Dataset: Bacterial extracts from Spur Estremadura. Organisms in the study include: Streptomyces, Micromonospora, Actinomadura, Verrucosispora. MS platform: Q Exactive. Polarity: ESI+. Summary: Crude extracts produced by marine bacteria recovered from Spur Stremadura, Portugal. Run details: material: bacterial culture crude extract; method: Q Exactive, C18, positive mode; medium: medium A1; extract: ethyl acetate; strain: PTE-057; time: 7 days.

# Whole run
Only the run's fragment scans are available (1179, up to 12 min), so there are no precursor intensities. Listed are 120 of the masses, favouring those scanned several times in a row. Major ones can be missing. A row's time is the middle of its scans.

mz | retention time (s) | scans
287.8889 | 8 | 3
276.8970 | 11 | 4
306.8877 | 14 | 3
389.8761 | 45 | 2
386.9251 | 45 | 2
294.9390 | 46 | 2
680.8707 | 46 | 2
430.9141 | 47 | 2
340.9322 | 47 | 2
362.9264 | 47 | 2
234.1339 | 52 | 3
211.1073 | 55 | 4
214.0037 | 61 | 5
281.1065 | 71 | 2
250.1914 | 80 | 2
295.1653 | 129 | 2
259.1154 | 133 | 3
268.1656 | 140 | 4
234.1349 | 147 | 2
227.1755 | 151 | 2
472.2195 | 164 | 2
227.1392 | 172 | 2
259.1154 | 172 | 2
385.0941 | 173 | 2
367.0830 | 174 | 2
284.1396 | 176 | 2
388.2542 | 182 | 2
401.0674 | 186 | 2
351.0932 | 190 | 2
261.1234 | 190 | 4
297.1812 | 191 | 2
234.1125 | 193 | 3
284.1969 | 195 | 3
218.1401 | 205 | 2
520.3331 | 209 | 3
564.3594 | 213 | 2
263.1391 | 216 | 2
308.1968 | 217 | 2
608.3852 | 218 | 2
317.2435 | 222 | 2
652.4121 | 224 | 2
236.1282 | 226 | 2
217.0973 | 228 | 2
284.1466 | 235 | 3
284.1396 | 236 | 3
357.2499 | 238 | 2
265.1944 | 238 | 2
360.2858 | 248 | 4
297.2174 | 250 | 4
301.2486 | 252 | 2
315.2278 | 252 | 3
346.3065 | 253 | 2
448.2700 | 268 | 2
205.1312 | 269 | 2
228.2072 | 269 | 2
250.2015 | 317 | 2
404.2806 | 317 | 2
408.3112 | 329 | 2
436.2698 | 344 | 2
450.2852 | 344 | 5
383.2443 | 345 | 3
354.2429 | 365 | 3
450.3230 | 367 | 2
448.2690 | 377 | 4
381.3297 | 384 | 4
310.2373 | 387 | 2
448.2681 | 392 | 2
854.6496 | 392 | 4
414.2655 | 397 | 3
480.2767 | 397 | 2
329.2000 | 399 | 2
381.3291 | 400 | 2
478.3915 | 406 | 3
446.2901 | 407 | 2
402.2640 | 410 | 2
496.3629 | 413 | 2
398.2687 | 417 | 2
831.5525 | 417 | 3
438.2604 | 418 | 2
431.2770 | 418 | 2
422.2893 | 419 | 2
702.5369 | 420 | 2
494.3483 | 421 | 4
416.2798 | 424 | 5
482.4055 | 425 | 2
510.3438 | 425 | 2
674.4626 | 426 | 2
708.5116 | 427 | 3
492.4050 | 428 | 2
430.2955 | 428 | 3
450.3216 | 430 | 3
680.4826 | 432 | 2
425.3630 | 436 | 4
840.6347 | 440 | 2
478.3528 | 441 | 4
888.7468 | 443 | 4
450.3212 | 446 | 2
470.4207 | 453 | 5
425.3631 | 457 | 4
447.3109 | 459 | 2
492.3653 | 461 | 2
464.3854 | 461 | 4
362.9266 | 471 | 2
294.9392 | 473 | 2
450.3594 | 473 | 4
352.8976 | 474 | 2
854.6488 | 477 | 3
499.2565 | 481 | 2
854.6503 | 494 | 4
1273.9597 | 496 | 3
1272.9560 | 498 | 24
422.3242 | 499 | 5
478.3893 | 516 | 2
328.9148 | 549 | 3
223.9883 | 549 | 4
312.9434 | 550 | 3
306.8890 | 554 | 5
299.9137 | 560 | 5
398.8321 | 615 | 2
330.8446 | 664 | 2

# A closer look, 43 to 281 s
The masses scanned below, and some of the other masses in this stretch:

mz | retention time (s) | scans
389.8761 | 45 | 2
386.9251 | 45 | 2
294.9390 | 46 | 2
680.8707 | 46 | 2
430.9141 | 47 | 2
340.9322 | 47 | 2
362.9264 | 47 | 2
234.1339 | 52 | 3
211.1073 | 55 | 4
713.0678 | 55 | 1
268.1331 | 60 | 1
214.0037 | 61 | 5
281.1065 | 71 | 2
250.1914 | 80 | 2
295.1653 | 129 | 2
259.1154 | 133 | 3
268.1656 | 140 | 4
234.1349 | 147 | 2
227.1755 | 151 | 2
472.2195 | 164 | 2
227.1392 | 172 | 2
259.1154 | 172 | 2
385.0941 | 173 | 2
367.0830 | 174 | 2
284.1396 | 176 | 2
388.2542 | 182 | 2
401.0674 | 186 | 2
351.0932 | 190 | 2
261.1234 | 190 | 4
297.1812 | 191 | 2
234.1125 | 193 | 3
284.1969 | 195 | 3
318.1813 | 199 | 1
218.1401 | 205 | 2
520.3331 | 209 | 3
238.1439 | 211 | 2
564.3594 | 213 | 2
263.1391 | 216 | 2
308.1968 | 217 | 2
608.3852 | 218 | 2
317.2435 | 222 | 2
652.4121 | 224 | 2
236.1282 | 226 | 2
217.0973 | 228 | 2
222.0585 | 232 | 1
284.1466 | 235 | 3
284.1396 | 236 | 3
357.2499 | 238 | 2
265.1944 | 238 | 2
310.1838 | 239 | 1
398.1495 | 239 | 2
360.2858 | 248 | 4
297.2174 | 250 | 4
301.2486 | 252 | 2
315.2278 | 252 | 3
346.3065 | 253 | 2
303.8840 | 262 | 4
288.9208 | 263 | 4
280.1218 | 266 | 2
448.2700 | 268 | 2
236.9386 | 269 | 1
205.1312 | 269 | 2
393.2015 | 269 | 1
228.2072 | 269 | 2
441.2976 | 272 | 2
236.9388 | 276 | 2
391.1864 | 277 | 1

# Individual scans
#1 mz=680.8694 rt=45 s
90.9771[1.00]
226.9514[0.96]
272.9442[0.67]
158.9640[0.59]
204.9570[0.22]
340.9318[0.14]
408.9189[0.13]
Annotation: Reads as inorganic or metal-containing ion.

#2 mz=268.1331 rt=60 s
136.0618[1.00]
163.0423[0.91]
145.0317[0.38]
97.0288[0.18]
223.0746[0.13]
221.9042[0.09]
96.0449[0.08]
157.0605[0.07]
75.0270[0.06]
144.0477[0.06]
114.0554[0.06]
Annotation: Neutral losses: C2H7N to 223.0746. By mass alone: 114.0554 C5H8NO2+, 97.0288 C5H5O2+, 96.0449 C5H6NO+. No formula scored well. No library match.

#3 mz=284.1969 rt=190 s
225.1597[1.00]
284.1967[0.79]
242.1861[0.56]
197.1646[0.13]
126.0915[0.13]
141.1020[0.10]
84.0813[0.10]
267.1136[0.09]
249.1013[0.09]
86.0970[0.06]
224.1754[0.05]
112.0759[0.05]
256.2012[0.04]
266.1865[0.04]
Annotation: C14H26N3O3+; most likely C14H25N3O3 as [M+H]+. No structure assigned.
Peak assignments:
84.0813 = C5H10N+
86.0970 = C5H12N+
112.0759 = C6H10NO+
126.0915 = C7H12NO+
141.1020 = C7H13N2O+
197.1646 = C11H21N2O+ loss of C3H5NO2
224.1754 = C12H22N3O+ loss of C2H4O2
225.1597 = C12H21N2O2+ loss of C2H5NO
242.1861 = C12H24N3O2+ loss of C2H2O
256.2012 = C13H26N3O2+ loss of CO
266.1865 = C14H24N3O2+ loss of H2O
284.1967 = C14H26N3O3+ precursor
Possible structures for C14H25N3O3 [M+H]+ (probability):
13% CC(=O)NCCCCC1NC(=O)C(CC(C)C)NC1=O (in silico)
87% not listed

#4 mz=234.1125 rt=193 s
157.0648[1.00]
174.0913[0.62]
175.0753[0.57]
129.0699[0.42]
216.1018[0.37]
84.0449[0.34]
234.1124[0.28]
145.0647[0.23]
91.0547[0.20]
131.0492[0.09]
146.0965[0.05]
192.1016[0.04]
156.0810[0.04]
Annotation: Ion formula C13H16NO3+; adduct and structure open.
Peak assignments:
84.0449 = C4H6NO+
91.0547 = C7H7+
129.0699 = C10H9+
131.0492 = C9H7O+
145.0647 = C10H9O+ loss of C3H7NO2
146.0965 = C10H12N+ loss of C3H4O3
156.0810 = C11H10N+ loss of C2H6O3
157.0648 = C11H9O+ loss of C2H7NO2
174.0913 = C11H12NO+ loss of C2H4O2
175.0753 = C11H11O2+ loss of C2H5NO
192.1016 = C11H14NO2+ loss of C2H2O
216.1018 = C13H14NO2+ loss of H2O
234.1124 = C13H16NO3+ precursor

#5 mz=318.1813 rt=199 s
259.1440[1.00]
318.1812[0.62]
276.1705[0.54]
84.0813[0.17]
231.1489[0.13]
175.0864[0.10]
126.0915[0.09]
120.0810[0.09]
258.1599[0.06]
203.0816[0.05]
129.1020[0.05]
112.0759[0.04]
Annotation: Ion formula C17H24N3O3+; adduct and structure open. Likely class: Carboxylic acids and derivatives.
Peak assignments:
84.0813 = C5H10N+
112.0759 = C6H10NO+
120.0810 = C8H10N+
126.0915 = C7H12NO+
129.1020 = C6H13N2O+
175.0864 = C10H11N2O+
203.0816 = C11H11N2O2+
231.1489 = C14H19N2O+ loss of C3H5NO2
258.1599 = C15H20N3O+ loss of C2H4O2
259.1440 = C15H19N2O2+ loss of C2H5NO
276.1705 = C15H22N3O2+ loss of C2H2O
318.1812 = C17H24N3O3+ precursor

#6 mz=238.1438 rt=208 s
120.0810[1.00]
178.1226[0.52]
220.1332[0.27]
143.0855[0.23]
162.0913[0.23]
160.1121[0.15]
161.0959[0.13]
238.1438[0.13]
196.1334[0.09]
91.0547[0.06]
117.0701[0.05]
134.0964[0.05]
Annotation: C13H20NO3+; most likely C13H19NO3 as [M+H]+. No structure assigned. Likely class: Benzene and substituted derivatives.
Peak assignments:
91.0547 = C7H7+
117.0701 = C9H9+
120.0810 = C8H10N+
134.0964 = C9H12N+
143.0855 = C11H11+
160.1121 = C11H14N+ loss of C2H6O3
161.0959 = C11H13O+ loss of C2H7NO2
162.0913 = C10H12NO+ loss of C3H8O2
178.1226 = C11H16NO+ loss of C2H4O2
196.1334 = C11H18NO2+ loss of C2H2O
220.1332 = C13H18NO2+ loss of H2O
238.1438 = C13H20NO3+ precursor
Possible structures for C13H19NO3 [M+H]+ (probability):
15% CC(=O)NC(Cc1ccccc1)C(O)C(C)O (in silico)
85% not listed

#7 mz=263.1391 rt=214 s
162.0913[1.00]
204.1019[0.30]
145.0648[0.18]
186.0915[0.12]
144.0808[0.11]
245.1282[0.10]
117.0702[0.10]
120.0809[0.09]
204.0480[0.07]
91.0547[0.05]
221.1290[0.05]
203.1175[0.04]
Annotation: Ion formula C14H19N2O3+; adduct and structure open. Likely class: Carboxylic acids and derivatives.
Peak assignments:
91.0547 = C7H7+
117.0702 = C9H9+
120.0809 = C8H10N+
144.0808 = C10H10N+
145.0648 = C10H9O+
162.0913 = C10H12NO+
186.0915 = C12H12NO+ loss of C2H7NO2
203.1175 = C12H15N2O+ loss of C2H4O2
204.1019 = C12H14NO2+ loss of C2H5NO
221.1290 = C12H17N2O2+ loss of C2H2O
245.1282 = C14H17N2O2+ loss of H2O

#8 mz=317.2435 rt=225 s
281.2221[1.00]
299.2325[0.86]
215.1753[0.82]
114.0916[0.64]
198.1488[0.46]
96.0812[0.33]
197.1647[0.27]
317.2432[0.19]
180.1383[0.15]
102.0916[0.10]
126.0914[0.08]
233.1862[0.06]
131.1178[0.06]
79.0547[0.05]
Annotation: C16H33N2O4+; most likely C16H32N2O4 as [M+H]+. No structure assigned.
Peak assignments:
79.0547 = C6H7+
96.0812 = C6H10N+
102.0916 = C5H12NO+
114.0916 = C6H12NO+
126.0914 = C7H12NO+
131.1178 = C6H15N2O+
197.1647 = C11H21N2O+
198.1488 = C11H20NO2+
215.1753 = C11H23N2O2+
233.1862 = C11H25N2O3+ loss of C5H8O
281.2221 = C16H29N2O2+ loss of 2 H2O
299.2325 = C16H31N2O3+ loss of H2O
317.2432 = C16H33N2O4+ precursor

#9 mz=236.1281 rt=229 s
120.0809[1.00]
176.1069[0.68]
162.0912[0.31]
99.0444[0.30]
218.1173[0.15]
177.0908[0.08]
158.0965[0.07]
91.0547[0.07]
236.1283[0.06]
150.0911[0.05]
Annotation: C13H18NO3+; most likely C13H17NO3 as [M+H]+. No structure assigned. Likely class: Benzene and substituted derivatives.
Peak assignments:
91.0547 = C7H7+
99.0444 = C5H7O2+
120.0809 = C8H10N+
150.0911 = C9H12NO+ loss of C4H6O2
158.0965 = C11H12N+ loss of C2H6O3
162.0912 = C10H12NO+ loss of C3H6O2
176.1069 = C11H14NO+ loss of C2H4O2
177.0908 = C11H13O2+ loss of C2H5NO
218.1173 = C13H16NO2+ loss of H2O
236.1283 = C13H18NO3+ precursor
Possible structures for C13H17NO3 [M+H]+ (probability):
25% N-[(2S,3S)-3-hydroxy-4-oxo-1-phenylpentan-2-yl]acetamide, CC(=O)NC(Cc1ccccc1)C(O)C(C)=O
75% not listed

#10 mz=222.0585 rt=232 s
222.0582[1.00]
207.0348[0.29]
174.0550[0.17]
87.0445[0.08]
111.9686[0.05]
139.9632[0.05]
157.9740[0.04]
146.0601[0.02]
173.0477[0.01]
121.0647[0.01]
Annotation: C11H12NO2S+; most likely C11H11NO2S as [M+H]+. No structure assigned.
Peak assignments:
87.0445 = C4H7O2+
121.0647 = C8H9O+
146.0601 = C9H8NO+ loss of C2H4OS
174.0550 = C10H8NO2+ loss of CH4S
207.0348 = C10H9NO2S+•
222.0582 = C11H12NO2S+ precursor

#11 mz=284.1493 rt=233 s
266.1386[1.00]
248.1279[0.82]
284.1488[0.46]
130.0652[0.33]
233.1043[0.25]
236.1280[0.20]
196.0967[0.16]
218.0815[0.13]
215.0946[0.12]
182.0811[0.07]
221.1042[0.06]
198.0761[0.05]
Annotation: C14H22NO5+; most likely C14H21NO5 as [M+H]+. No structure assigned.
Peak assignments:
130.0652 = C9H8N+
182.0811 = C9H12NO3+
196.0967 = C10H14NO3+ loss of C4H8O2
198.0761 = C9H12NO4+ loss of C5H10O
215.0946 = C13H13NO2+•
218.0815 = C12H12NO3+
233.1043 = C13H15NO3+•
236.1280 = C13H18NO3+ loss of CH4O2
248.1279 = C14H18NO3+ loss of 2 H2O
266.1386 = C14H20NO4+ loss of H2O
284.1488 = C14H22NO5+ precursor

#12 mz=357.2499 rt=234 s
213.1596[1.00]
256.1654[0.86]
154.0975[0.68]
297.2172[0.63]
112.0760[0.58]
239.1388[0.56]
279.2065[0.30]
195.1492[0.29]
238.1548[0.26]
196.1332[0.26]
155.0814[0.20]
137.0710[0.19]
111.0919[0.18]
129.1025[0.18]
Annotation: C17H33N4O4+; most likely C17H32N4O4 as [M+H]+. No structure assigned.
Peak assignments:
111.0919 = C6H11N2+
112.0760 = C6H10NO+
129.1025 = C6H13N2O+
137.0710 = C7H9N2O+
154.0975 = C7H12N3O+
155.0814 = C7H11N2O2+
195.1492 = C11H19N2O+
196.1332 = C11H18NO2+
213.1596 = C11H21N2O2+
238.1548 = C12H20N3O2+
239.1388 = C12H19N2O3+
256.1654 = C12H22N3O3+
279.2065 = C16H27N2O2+ loss of CH6N2O2
297.2172 = C16H29N2O3+ loss of CH4N2O

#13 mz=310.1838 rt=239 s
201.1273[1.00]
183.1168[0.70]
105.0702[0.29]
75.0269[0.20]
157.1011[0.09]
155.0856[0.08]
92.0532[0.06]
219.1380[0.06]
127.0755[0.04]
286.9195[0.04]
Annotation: Candidate ion formulas, none certain: C17H28NO2S+, score 0.80. Top candidate: [M+H]+ of C17H27NO2S. Assuming C17H28NO2S+: peaks explained: 219.1380 C14H19O2+, 201.1273 C14H17O+, 183.1168 C14H15+, 157.1011 C12H13+, 155.0856 C12H11+, 127.0755 C7H11O2+, 105.0702 C8H9+, 92.0532 C3H10NS+, 75.0269 C3H7S+. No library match.

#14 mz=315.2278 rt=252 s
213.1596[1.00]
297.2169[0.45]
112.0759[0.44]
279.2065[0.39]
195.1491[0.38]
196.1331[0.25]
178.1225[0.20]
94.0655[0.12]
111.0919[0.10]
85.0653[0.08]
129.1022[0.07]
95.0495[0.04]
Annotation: C16H31N2O4+; most likely C16H30N2O4 as [M+H]+. No structure assigned.
Peak assignments:
85.0653 = C5H9O+
94.0655 = C6H8N+
95.0495 = C6H7O+
111.0919 = C6H11N2+
112.0759 = C6H10NO+
129.1022 = C6H13N2O+
195.1491 = C11H19N2O+
196.1331 = C11H18NO2+
213.1596 = C11H21N2O2+
279.2065 = C16H27N2O2+ loss of 2 H2O
297.2169 = C16H29N2O3+ loss of H2O
Possible structures for C16H30N2O4 [M+H]+ (probability):
15% CC(C)CC(=O)NCC1CCC(NC(=O)CC(C)C)C(O)O1
85% not listed

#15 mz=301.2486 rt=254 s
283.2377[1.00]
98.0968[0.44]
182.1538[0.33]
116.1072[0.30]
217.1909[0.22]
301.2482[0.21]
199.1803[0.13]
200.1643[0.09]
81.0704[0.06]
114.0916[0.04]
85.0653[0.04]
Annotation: Ion formula C16H33N2O3+; adduct and structure open.
Peak assignments:
81.0704 = C6H9+
85.0653 = C5H9O+
98.0968 = C6H12N+
114.0916 = C6H12NO+
116.1072 = C6H14NO+
182.1538 = C11H20NO+
199.1803 = C11H23N2O+
200.1643 = C11H22NO2+
217.1909 = C11H25N2O2+ loss of C5H8O
283.2377 = C16H31N2O2+ loss of H2O
301.2482 = C16H33N2O3+ precursor

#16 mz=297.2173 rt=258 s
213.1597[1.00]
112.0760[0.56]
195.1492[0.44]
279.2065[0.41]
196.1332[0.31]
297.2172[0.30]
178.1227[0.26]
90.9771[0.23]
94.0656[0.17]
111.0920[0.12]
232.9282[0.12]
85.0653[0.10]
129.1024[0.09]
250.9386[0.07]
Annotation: Elutes with scan 14, and the two masses fit one molecule, C16H30N2O4, as [M+H]+ there and [M+H-H2O]+ here. That would make the ion C16H29N2O3+.
Peak assignments:
85.0653 = C5H9O+
94.0656 = C6H8N+
111.0920 = C6H11N2+
112.0760 = C6H10NO+
129.1024 = C6H13N2O+
178.1227 = C11H16NO+
195.1492 = C11H19N2O+
196.1332 = C11H18NO2+
213.1597 = C11H21N2O2+ loss of C5H8O
279.2065 = C16H27N2O2+ loss of H2O
297.2172 = C16H29N2O3+ precursor

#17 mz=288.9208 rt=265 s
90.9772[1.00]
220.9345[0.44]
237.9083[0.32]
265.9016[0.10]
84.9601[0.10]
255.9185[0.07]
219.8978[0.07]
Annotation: Reads as inorganic or metal-containing ion.

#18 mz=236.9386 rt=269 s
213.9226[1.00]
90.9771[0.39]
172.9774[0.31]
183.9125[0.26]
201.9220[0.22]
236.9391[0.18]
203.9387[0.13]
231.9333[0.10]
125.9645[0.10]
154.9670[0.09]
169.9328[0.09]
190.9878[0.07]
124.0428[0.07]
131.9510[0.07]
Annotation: Reads as inorganic or metal-containing ion.

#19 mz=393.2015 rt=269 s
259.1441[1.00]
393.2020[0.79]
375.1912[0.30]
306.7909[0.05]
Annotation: C20H29N2O6+; most likely C20H28N2O6 as [M+H]+. No structure assigned. Likely class: Diazanaphthalenes.
Peak assignments:
259.1441 = C15H19N2O2+
375.1912 = C20H27N2O5+ loss of H2O
393.2020 = C20H29N2O6+ precursor
Possible structures for C20H28N2O6 [M+H]+ (probability):
49% Hunanamycin A, Cc1cc2c3c(c1C)C(C)(C)CCn3c(=O)c(=O)n2CC(O)C(O)C(O)CO
17% Cc1cc2nc(OCC(O)C(O)C(O)CO)c(=O)n3c2c(c1C)C(C)(C)CC3
34% not listed

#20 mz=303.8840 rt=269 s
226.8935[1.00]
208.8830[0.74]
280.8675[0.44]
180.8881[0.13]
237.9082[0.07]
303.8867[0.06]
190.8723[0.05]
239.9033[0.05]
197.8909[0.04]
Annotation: Reads as inorganic or metal-containing ion.

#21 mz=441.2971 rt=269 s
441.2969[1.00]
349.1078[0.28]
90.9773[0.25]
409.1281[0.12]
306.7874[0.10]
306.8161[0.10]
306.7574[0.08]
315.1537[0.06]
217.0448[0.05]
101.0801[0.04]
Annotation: Best ion formula, uncertain: C26H42NaO4+. A better scan would help confirm this.

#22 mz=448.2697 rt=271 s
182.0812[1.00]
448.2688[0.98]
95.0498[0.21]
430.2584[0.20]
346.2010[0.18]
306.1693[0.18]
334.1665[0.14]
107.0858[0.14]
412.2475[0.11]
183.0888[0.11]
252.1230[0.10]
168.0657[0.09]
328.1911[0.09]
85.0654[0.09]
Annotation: C25H38NO6+; most likely C25H37NO6 as [M+H]+. No structure assigned.
Peak assignments:
85.0654 = C5H9O+
95.0498 = C6H7O+
107.0858 = C8H11+
168.0657 = C8H10NO3+
182.0812 = C9H12NO3+
183.0888 = C9H13NO3+•
252.1230 = C13H18NO4+
306.1693 = C17H24NO4+
328.1911 = C20H26NO3+
334.1665 = C18H24NO5+
346.2010 = C20H28NO4+
412.2475 = C25H34NO4+ loss of 2 H2O
430.2584 = C25H36NO5+ loss of H2O
448.2688 = C25H38NO6+ precursor

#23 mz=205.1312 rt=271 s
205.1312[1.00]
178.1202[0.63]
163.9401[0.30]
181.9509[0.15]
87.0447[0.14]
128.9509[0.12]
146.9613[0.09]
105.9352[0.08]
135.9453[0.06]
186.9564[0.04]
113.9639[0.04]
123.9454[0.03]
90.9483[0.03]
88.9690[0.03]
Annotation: Reads as inorganic or metal-containing ion. A better scan would help confirm this.

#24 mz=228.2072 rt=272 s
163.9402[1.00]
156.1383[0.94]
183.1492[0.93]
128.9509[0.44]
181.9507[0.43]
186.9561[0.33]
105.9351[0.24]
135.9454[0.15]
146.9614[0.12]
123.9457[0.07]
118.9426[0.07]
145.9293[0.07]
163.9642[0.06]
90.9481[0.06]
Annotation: Reads as inorganic or metal-containing ion.

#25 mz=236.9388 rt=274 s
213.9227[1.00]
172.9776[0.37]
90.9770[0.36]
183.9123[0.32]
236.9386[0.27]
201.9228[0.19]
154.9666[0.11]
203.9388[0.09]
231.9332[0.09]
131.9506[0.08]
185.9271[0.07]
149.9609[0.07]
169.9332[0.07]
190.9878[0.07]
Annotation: Reads as inorganic or metal-containing ion.

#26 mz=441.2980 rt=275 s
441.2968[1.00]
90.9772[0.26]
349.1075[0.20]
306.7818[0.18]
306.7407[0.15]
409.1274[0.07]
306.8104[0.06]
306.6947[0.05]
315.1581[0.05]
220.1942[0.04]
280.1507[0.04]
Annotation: Best ion formula, uncertain: C26H42NaO4+. A better scan would help confirm this.

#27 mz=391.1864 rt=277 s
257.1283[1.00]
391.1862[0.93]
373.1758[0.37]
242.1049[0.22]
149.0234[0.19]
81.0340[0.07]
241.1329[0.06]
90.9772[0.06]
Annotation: C20H27N2O6+; most likely C20H26N2O6 as [M+H]+. No structure assigned.
Peak assignments:
81.0340 = C5H5O+
149.0234 = C8H5O3+
241.1329 = C15H17N2O+
242.1049 = C14H14N2O2+•
257.1283 = C15H17N2O2+
373.1758 = C20H25N2O5+ loss of H2O
391.1862 = C20H27N2O6+ precursor

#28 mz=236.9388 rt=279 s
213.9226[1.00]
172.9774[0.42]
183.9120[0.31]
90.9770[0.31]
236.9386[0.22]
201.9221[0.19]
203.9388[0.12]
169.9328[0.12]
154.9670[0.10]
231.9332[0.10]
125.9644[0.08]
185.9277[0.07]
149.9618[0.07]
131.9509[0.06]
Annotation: Reads as inorganic or metal-containing ion.

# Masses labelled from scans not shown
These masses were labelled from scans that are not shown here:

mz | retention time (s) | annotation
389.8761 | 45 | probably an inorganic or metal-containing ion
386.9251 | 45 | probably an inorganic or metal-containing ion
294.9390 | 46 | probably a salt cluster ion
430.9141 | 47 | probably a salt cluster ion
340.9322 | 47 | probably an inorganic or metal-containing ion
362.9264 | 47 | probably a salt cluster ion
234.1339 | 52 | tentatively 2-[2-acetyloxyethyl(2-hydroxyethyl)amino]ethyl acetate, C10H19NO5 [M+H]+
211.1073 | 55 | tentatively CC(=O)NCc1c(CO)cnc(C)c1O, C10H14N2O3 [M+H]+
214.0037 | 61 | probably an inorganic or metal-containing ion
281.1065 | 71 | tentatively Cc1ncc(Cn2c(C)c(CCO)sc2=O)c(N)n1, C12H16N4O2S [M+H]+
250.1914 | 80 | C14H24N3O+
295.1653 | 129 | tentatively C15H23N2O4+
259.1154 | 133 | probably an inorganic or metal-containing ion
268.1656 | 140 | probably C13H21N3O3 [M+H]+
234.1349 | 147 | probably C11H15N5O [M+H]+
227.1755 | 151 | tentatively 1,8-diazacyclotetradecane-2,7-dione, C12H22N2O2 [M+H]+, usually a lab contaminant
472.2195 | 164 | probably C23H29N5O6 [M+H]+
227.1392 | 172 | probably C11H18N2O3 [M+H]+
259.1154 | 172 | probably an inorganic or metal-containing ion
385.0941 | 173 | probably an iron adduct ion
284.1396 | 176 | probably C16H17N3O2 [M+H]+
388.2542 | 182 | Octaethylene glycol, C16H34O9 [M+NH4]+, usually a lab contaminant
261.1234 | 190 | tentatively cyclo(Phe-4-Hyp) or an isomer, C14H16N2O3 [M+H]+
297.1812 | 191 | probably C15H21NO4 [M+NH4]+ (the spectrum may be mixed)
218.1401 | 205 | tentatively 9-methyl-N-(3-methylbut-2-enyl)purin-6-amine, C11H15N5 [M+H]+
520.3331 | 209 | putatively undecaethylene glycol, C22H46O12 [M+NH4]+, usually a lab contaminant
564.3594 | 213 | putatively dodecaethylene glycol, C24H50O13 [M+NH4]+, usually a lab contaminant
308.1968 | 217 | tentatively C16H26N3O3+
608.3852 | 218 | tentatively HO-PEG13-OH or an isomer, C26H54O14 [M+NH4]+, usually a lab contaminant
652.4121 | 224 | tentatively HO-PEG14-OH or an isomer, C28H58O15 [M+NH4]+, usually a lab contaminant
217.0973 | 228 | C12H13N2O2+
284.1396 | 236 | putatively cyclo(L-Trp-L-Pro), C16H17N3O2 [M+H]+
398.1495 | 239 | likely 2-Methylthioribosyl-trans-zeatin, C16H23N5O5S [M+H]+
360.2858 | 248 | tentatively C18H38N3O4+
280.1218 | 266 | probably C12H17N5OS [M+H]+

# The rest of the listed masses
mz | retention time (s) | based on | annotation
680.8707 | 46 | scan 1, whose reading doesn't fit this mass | unassigned
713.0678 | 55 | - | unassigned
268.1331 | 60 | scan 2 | unassigned
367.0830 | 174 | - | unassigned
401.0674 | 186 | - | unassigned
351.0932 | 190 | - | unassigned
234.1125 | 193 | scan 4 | C13H16NO3+
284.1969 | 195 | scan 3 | probably C14H25N3O3 [M+H]+
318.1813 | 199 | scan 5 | C17H24N3O3+
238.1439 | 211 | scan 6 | probably C13H19NO3 [M+H]+
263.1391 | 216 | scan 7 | C14H19N2O3+
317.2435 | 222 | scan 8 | probably C16H32N2O4 [M+H]+
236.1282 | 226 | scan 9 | probably C13H17NO3 [M+H]+
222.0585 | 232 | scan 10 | probably C11H11NO2S [M+H]+
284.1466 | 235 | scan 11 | probably C14H21NO5 [M+H]+
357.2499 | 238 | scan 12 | probably C17H32N4O4 [M+H]+
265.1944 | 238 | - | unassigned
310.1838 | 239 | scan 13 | unassigned
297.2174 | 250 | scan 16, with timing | probably [M+H-H2O]+ of the molecule that gives 315.2278 (C16H30N2O4)
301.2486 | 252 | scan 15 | C16H33N2O3+
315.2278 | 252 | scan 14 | probably C16H30N2O4 [M+H]+
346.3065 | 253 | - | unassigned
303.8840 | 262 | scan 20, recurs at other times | probably an inorganic or metal-containing ion (perhaps background, or a peak's tail)
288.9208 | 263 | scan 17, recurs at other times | probably an inorganic or metal-containing ion (perhaps background, or a peak's tail)
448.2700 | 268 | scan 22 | probably C25H37NO6 [M+H]+
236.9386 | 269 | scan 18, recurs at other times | probably an inorganic or metal-containing ion (perhaps background, or a peak's tail)
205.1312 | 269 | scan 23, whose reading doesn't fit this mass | unassigned
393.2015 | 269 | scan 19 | probably C20H28N2O6 [M+H]+
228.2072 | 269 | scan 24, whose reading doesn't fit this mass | unassigned
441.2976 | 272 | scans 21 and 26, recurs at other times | tentatively C26H42NaO4+ (perhaps background, or a peak's tail)
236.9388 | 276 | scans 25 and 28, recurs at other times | probably an inorganic or metal-containing ion (perhaps background, or a peak's tail)
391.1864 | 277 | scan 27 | probably C20H26N2O6 [M+H]+

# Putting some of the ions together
- At 252 s, 2 masses probably come from one molecule, C16H30N2O4: 315.2278 [M+H]+ and 297.2174 [M+H-H2O]+.